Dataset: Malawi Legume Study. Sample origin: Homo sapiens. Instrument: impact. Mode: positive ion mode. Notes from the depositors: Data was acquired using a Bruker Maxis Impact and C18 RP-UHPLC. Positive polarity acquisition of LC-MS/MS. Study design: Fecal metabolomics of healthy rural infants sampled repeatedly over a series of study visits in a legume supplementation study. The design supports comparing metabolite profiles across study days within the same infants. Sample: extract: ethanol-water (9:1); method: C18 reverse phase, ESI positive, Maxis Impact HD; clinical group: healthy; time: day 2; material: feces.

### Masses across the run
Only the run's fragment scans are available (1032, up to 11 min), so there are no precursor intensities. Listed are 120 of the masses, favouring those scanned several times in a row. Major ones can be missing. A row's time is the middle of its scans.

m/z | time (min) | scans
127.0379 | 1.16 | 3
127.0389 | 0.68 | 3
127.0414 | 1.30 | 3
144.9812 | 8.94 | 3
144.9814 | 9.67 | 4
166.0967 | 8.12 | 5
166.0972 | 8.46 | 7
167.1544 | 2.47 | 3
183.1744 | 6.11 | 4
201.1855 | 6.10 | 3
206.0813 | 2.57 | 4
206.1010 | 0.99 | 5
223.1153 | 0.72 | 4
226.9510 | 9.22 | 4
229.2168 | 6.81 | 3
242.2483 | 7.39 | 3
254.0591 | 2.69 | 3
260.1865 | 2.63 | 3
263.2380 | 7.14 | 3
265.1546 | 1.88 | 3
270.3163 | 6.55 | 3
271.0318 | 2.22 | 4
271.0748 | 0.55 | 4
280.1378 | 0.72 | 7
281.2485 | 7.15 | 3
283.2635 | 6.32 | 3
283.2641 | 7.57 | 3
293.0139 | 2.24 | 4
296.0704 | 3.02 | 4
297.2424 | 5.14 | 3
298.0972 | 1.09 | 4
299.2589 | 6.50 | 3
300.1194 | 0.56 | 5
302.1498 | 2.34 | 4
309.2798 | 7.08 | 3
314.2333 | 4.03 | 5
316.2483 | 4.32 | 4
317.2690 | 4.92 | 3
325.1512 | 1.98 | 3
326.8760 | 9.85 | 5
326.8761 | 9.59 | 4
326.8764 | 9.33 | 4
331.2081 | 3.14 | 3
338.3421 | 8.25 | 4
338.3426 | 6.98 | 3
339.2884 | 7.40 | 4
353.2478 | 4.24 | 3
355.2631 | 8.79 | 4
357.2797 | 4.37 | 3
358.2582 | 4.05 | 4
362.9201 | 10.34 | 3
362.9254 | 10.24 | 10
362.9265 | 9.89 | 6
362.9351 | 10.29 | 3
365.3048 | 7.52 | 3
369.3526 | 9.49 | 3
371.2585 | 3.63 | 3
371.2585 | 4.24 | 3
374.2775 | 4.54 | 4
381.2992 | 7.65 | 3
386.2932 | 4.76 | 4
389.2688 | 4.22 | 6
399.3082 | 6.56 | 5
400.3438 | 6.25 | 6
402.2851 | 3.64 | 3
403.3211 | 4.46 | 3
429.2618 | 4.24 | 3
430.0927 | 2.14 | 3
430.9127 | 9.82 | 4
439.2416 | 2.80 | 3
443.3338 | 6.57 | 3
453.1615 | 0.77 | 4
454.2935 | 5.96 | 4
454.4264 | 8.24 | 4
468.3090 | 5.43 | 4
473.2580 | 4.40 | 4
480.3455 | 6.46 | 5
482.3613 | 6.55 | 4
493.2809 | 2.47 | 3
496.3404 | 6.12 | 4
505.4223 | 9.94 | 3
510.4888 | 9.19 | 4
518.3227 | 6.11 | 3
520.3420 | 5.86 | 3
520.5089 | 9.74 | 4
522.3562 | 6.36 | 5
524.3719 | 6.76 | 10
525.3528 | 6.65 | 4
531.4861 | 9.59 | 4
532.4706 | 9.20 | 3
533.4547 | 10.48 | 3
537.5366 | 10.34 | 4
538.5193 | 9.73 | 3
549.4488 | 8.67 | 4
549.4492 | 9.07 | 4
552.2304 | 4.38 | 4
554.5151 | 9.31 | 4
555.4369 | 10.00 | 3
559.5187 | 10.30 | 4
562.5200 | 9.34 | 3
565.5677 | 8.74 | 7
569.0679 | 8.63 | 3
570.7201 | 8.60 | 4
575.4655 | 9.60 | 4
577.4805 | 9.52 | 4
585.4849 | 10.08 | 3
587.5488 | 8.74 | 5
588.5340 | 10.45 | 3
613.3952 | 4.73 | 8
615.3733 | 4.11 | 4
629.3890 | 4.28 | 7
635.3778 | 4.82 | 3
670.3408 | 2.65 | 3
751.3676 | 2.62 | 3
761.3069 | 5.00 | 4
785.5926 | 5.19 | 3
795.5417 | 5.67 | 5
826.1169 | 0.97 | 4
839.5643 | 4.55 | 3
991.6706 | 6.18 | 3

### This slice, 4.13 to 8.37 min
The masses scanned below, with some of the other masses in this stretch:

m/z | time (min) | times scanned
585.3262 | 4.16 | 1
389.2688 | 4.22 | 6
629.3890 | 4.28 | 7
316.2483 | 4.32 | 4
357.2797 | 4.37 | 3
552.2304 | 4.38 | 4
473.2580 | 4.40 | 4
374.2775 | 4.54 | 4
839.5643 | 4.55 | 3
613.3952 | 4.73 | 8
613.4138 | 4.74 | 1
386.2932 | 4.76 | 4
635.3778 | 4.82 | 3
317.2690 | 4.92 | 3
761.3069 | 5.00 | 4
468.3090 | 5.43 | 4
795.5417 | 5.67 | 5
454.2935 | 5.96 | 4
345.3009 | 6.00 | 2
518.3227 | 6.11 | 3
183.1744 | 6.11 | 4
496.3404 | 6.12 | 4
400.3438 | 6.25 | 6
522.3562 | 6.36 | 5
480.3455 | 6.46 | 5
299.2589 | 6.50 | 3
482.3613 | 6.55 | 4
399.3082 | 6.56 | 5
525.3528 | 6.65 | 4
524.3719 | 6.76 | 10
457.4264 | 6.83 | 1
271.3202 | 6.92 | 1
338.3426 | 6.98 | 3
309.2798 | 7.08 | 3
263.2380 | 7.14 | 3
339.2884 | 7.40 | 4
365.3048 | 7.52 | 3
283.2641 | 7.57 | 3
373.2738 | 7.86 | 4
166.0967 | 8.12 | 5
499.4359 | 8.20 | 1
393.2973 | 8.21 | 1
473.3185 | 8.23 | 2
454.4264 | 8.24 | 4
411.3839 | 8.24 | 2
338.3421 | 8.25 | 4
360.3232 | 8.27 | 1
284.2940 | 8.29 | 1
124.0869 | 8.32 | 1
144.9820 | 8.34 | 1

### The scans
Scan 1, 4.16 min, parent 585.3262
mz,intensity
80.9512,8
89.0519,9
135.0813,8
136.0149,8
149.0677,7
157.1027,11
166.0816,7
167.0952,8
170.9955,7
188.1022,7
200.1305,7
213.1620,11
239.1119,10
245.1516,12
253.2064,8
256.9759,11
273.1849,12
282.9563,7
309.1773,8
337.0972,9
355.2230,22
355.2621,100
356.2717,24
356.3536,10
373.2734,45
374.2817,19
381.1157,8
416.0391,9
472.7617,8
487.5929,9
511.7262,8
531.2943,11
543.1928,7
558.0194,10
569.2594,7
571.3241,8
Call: Composition C30H49O11+; not identified further. Confidence 0.96. Class: Steroids and steroid derivatives.
Assigned peaks: 531.2943 C30H43O8+ (3 H2O lost); 374.2817 C24H38O3+•; 373.2734 C24H37O3+; 356.2717 C24H36O2+•; 355.2621 C24H35O2+; 273.1849 C18H25O2+; 239.1119 C9H19O7+
Candidates for C30H48O11 [M+H]+, with the chance of each: Cholic acid glucuronide, CC(CCC(=O)O)C1CCC2C3C(O)CC4CC(OC5OC(C(=O)O)C(O)C(O)C5O)CCC4(C)C3CC(O)C12C (15%); none of these (85%)

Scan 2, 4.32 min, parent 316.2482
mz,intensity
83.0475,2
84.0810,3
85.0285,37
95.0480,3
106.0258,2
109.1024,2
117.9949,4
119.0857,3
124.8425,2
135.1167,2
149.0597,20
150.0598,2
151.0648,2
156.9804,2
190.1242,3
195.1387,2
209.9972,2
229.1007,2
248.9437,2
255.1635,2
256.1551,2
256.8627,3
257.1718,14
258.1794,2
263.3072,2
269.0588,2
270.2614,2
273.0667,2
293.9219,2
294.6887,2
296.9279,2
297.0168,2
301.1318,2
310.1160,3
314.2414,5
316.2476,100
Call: Composition C17H34NO4+; not identified further. Confidence 0.95. Class: Fatty Acyls.
Assigned peaks: 316.2476 precursor; 149.0597 C9H9O2+; 135.1167 C10H15+; 119.0857 C9H11+; 85.0285 C4H5O2+; 84.0810 C5H10N+

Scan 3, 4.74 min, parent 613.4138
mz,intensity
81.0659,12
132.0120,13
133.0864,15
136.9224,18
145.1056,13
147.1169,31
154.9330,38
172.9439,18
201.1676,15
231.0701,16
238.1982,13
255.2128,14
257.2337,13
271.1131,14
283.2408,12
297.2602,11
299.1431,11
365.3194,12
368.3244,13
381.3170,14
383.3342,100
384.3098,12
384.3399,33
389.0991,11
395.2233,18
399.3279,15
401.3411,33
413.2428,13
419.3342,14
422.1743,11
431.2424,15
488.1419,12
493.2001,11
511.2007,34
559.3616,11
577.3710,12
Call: Ion formula probably C37H57O7+. A better scan would help confirm this.

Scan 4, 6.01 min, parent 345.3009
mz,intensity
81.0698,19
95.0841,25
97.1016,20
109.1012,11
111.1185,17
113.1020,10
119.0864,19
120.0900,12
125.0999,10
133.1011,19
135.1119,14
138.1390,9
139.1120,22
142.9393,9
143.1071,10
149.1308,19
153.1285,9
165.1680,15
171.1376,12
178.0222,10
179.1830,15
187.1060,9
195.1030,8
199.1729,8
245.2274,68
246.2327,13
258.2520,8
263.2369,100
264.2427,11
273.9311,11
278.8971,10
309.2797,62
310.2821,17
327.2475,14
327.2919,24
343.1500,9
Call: Composition C20H41O4+; not identified further. Confidence 0.95. Class: Fatty Acyls.
Assigned peaks: 309.2797 C20H37O2+ (2 H2O lost); 263.2369 C18H31O+; 245.2274 C18H29+; 171.1376 C10H19O2+ (C10H22O2 lost); 143.1071 C8H15O2+; 139.1120 C9H15O+; 133.1011 C10H13+; 109.1012 C8H13+; 97.1016 C7H13+; 81.0698 C6H9+
Candidates for C20H40O4 [M+H]+, with the chance of each: ethyl 10,18-dihydroxyoctadecanoate, CCOC(=O)CCCCCCCCC(O)CCCCCCCCO (5%); ethyl 9,18-dihydroxyoctadecanoate, CCOC(=O)CCCCCCCC(O)CCCCCCCCCO (5%); none of these (90%)

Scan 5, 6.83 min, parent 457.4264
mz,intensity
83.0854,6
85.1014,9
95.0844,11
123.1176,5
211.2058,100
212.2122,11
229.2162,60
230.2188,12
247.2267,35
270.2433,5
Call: Composition C28H57O4+; not identified further. Confidence 0.99.
Assigned peaks: 247.2267 C14H31O3+; 229.2162 C14H29O2+; 211.2058 C14H27O+; 123.1176 C9H15+; 95.0844 C7H11+; 85.1014 C6H13+; 83.0854 C6H11+

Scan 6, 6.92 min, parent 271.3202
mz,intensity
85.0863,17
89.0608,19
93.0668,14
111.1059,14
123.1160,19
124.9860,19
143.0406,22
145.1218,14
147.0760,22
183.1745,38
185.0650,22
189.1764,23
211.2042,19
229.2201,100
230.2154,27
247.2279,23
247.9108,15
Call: Unassigned.

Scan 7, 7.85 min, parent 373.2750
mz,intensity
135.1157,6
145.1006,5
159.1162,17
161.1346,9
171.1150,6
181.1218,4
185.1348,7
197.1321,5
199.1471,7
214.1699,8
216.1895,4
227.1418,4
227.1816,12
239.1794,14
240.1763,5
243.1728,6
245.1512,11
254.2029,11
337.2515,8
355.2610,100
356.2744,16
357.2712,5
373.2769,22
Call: C24H37O3+; most likely C24H36O3 as [M+H]+. No structure assigned. Confidence 0.90. Class: Steroids and steroid derivatives.
Assigned peaks: 373.2769 precursor; 355.2610 C24H35O2+ (H2O lost); 337.2515 C24H33O+ (2 H2O lost); 254.2029 C19H26+•; 243.1728 C17H23O+ (C7H14O2 lost); 239.1794 C18H23+ (C6H14O3 lost); 227.1418 C16H19O+ (C8H18O2 lost); 199.1471 C15H19+ (C9H18O3 lost); 197.1321 C15H17+ (C9H20O3 lost); 181.1218 C11H17O2+ (C13H20O lost); 159.1162 C12H15+; 145.1006 C11H13+; 135.1157 C10H15+
Candidates for C24H40O5 [M+H-2H2O]+, with the chance of each: cholic acid, CC(CCC(=O)O)C1CCC2C3C(O)CC4CC(O)CCC4(C)C3CC(O)C12C (10%); none of these (90%)

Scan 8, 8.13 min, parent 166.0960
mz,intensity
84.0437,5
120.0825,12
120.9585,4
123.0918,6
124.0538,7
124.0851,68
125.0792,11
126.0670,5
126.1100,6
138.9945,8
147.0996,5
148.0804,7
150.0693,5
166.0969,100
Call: Mass differences fit C2H2O to 124.0851. Fragments with one fitting formula: 123.0918 C7H11N2+, 84.0437 C4H6NO+.

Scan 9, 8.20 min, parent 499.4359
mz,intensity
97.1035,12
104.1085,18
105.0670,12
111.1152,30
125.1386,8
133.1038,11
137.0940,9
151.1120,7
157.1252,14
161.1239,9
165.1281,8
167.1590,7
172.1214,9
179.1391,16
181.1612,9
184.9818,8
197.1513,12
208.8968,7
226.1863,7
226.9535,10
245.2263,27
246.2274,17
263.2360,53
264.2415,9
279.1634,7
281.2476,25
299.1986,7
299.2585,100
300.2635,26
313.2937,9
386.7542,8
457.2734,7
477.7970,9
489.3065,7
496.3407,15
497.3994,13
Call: C30H59O5+; most likely C30H58O5 as [M+H]+. No structure assigned. Confidence 0.74.
Assigned peaks: 299.2585 C18H35O3+; 281.2476 C18H33O2+; 263.2360 C18H31O+; 245.2263 C18H29+; 165.1281 C11H17O+; 151.1120 C10H15O+
Candidates for C30H58O5 [M+H]+, with the chance of each: CCCCCCCCCCCC(=O)OCC(CC)(CO)COC(=O)CCCCCCCCCCC (8%); none of these (92%)

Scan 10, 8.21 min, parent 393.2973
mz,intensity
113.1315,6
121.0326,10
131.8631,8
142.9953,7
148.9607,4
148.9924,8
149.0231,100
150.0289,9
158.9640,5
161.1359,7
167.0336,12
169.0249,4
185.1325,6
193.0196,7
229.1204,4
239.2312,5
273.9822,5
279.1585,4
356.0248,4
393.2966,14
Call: Ion formula probably C22H42NaO4+. Another ion of the same compound would help confirm this.

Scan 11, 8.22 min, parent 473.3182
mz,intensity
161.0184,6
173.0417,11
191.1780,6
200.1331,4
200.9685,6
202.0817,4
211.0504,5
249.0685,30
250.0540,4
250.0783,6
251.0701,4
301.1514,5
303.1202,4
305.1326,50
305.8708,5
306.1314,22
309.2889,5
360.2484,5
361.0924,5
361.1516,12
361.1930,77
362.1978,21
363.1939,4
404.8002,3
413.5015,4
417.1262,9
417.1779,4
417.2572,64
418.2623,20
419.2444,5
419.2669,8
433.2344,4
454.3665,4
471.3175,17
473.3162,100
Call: Ion formula probably C29H46O3P+. A better scan would help confirm this.

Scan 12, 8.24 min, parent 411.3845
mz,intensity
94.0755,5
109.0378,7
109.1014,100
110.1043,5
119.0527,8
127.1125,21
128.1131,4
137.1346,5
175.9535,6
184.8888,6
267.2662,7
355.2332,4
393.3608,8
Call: C26H51O3+; most likely C26H50O3 as [M+H]+. No structure assigned. A better scan would help confirm this. Confidence 0.73.
Assigned peaks: 127.1125 C8H15O+; 109.1014 C8H13+

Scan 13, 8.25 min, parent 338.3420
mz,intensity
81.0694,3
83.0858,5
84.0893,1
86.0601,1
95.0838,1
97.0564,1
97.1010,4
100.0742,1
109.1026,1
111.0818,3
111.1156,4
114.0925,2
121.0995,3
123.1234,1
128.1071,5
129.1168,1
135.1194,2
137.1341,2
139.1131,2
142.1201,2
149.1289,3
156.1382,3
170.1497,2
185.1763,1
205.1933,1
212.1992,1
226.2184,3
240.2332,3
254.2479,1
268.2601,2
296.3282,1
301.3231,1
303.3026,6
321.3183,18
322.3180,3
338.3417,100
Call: Composition C22H44NO+; not identified further.

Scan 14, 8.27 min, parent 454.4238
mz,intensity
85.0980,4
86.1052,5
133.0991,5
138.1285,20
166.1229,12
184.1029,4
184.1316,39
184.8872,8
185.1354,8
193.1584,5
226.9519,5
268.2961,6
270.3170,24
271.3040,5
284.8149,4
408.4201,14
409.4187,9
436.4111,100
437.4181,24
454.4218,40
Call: Composition C28H56NO3+; not identified further. A better scan would help confirm this.

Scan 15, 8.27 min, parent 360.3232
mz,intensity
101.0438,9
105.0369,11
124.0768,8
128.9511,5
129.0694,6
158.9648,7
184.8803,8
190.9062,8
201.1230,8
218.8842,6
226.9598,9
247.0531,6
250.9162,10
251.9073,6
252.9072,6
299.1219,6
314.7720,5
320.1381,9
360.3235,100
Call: Composition C22H43NNaO+; not identified further. Another ion of the same compound would help confirm this.

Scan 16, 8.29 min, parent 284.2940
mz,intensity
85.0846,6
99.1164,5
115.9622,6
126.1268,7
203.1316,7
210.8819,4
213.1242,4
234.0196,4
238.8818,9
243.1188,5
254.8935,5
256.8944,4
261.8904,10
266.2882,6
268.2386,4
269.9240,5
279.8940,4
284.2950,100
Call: Ion formula probably C18H38NO+. A better scan would help confirm this.

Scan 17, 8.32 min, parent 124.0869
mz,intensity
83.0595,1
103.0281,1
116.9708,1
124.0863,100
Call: Composition C6H10N3+; not identified further.

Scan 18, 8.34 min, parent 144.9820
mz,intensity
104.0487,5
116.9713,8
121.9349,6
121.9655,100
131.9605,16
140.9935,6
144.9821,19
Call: Reads as inorganic or metal-containing ion. Confidence 0.80.

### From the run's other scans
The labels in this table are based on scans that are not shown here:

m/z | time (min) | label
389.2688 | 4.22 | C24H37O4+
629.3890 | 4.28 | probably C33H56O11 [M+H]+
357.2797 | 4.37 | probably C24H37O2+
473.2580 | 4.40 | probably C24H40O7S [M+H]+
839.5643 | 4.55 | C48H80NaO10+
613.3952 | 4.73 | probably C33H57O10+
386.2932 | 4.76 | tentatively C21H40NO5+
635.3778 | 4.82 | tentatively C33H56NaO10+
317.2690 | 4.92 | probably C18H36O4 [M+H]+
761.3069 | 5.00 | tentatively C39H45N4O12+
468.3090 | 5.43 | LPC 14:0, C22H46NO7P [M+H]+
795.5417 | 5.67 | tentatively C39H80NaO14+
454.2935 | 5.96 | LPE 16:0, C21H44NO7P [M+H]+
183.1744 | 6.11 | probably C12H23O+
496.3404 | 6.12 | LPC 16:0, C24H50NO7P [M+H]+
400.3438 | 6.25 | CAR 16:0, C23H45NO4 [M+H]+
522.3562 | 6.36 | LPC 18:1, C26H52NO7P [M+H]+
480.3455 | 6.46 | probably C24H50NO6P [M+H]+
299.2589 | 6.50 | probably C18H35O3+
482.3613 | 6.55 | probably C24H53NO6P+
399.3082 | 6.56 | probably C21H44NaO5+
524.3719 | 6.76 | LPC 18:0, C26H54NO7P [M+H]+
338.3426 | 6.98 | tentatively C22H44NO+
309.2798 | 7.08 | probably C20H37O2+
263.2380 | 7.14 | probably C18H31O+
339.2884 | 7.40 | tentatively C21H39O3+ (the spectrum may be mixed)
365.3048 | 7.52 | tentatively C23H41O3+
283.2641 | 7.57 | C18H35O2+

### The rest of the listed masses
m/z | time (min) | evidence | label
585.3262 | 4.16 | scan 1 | C30H49O11+
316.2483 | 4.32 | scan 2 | C17H34NO4+
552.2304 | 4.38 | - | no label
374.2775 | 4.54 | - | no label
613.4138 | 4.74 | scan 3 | tentatively C37H57O7+
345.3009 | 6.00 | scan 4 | C20H41O4+
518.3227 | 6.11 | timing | probably [M+Na]+ of the molecule that gives 496.3404 (LPC 16:0)
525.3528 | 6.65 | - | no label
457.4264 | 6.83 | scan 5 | C28H57O4+
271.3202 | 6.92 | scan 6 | no label
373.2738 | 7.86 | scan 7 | probably C24H36O3 [M+H]+
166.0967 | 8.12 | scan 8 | no label
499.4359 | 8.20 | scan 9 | probably C30H58O5 [M+H]+
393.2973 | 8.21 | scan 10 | tentatively C22H42NaO4+
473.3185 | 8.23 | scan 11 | tentatively C29H46O3P+
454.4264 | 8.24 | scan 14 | probably C28H56NO3+
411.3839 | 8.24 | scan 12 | probably C26H50O3 [M+H]+
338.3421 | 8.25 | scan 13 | probably C22H44NO+
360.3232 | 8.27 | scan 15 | probably C22H43NNaO+
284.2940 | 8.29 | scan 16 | tentatively C18H38NO+
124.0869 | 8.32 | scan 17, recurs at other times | probably C6H10N3+ (perhaps background, or a peak's tail)
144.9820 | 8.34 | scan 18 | probably an inorganic or metal-containing ion

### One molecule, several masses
- At 6.12 min, 2 masses probably come from one molecule, LPC 16:0 (C24H50NO7P): 496.3404 [M+H]+ and 518.3227 [M+Na]+.